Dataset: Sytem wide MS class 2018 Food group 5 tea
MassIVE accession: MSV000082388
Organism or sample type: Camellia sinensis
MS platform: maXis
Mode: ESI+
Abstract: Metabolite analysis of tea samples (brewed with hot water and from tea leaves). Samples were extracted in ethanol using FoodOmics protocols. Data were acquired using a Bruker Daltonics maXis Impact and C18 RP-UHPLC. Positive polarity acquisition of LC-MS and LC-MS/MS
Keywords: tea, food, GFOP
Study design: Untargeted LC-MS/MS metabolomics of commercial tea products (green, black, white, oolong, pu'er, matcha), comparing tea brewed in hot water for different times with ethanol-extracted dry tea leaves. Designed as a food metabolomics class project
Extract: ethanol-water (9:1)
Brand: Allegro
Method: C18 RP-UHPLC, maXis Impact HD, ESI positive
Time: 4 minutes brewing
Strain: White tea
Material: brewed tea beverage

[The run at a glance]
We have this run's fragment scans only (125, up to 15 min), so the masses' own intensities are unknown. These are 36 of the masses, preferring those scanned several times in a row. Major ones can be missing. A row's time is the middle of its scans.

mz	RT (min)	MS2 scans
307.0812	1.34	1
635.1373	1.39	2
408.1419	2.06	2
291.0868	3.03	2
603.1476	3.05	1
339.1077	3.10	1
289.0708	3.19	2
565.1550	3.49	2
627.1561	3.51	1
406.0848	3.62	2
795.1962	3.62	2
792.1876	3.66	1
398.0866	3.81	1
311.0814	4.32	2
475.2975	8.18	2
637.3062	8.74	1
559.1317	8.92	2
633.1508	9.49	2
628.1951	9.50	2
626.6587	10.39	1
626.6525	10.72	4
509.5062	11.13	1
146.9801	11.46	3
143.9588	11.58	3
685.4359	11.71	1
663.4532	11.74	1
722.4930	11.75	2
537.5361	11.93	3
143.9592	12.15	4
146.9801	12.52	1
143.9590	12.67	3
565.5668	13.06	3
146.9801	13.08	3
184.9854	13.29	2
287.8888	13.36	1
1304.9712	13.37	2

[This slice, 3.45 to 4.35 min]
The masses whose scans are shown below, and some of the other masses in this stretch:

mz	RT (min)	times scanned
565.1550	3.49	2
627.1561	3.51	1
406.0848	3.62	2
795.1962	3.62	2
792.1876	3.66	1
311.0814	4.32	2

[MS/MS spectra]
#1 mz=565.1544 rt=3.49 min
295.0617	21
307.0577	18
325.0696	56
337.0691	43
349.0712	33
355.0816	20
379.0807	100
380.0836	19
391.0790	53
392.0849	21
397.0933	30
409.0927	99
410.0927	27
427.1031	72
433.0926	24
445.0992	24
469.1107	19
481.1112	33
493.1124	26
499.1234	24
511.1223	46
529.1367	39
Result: Composition C26H29O14+; not identified further. Class: Flavonoids.
Fragment ions:
529.1367 C26H25O12+
511.1223 C26H23O11+
499.1234 C25H23O11+
493.1124 C26H21O10+
481.1112 C25H21O10+
469.1107 C24H21O10+
445.0992 C18H21O13+
433.0926 C24H17O8+
427.1031 C22H19O9+
397.0933 C21H17O8+
355.0816 C19H15O7+
337.0691 C19H13O6+
325.0696 C18H13O6+
307.0577 C18H11O5+
295.0617 C17H11O5+

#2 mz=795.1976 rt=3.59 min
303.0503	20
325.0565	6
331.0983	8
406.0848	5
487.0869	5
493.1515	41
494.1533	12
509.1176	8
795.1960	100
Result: Ion C33H40NaO21+, likely [M+Na]+ of C33H40O21; structure open.
Structure candidates for C33H40O21 [M+Na]+, most likely first:
quercetin-3-O-glc-1-3-rham-1-6-glucoside, CC1OC(OCC2OC(Oc3c(-c4ccc(O)c(O)c4)oc4cc(O)cc(O)c4c3=O)C(O)C(O)C2O)C(O)C(OC2OC(CO)C(O)C(O)C2O)C1O (0.18)
CC1OC(OCC2OC(Oc3c(-c4ccc(O)c(O)c4)oc4cc(O)cc(O)c4c3=O)C(O)C(O)C2OC2OC(CO)C(O)C(O)C2O)C(O)C(O)C1O (0.06)
CC1OC(Oc2c(-c3ccc(O)c(O)c3)oc3cc(O)cc(O)c3c2=O)C(O)C(O)C1OC1OC(COC2OC(CO)C(O)C(O)C2O)C(O)C(O)C1O (0.05)
Quercetin 3-O-glucosylrutinoside, CC1OC(OCC2OC(Oc3c(-c4ccc(O)c(O)c4)oc4cc(O)cc(O)c4c3=O)C(O)C(O)C2O)C(O)C(O)C1OC1OC(CO)C(O)C(O)C1O (0.04)
something else (0.67)
Fragment ions:
795.1960 C33H40NaO21+ precursor
325.0565 C14H13O9+
303.0503 C15H11O7+

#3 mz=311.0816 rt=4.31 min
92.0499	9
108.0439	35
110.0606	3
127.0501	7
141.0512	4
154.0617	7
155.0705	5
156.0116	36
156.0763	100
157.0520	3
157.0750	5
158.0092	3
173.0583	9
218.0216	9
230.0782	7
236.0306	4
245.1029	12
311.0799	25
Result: Likely Sulfadimethoxine, COc1cc(NS(=O)(=O)c2ccc(N)cc2)nc(OC)n1 (C12H14N4O4S, [M+H]+).
Structure candidates for C12H14N4O4S [M+H]+, most likely first:
Sulfadimethoxine, COc1cc(NS(=O)(=O)c2ccc(N)cc2)nc(OC)n1 (0.79)
sulphamoprine, COc1cc(OC)nc(NS(=O)(=O)c2ccc(N)cc2)n1 (0.09)
Sulfadoxine, COc1ncnc(NS(=O)(=O)c2ccc(N)cc2)c1OC (0.05)
something else (0.07)
Fragment ions:
311.0799 C12H15N4O4S+ precursor
245.1029 C12H13N4O2+
218.0216 C6H8N3O4S+ from *S(=O)(=O)Nc1cc(OC)nc(OC)n1
157.0750 C10H9N2+
156.0763 C6H10N3O2+ from *Nc1cc(OC)nc(OC)n1
156.0116 C6H6NO2S+ from *S(=O)(=O)c1ccc(N)cc1
155.0705 C8H11O3+
154.0617 C6H8N3O2+ from *Nc1cc(OC)nc(OC)n1
127.0501 C5H7N2O2+
108.0439 C6H6NO+
92.0499 C6H6N+ from *c1ccc(N)cc1

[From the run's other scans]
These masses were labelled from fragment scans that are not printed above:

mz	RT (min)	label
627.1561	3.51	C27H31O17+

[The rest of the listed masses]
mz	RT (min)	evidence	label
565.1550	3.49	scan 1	C26H29O14+
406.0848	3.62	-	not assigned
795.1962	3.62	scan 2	probably C33H40O21 [M+Na]+
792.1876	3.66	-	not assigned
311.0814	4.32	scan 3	likely Sulfadimethoxine, C12H14N4O4S [M+H]+, often an added standard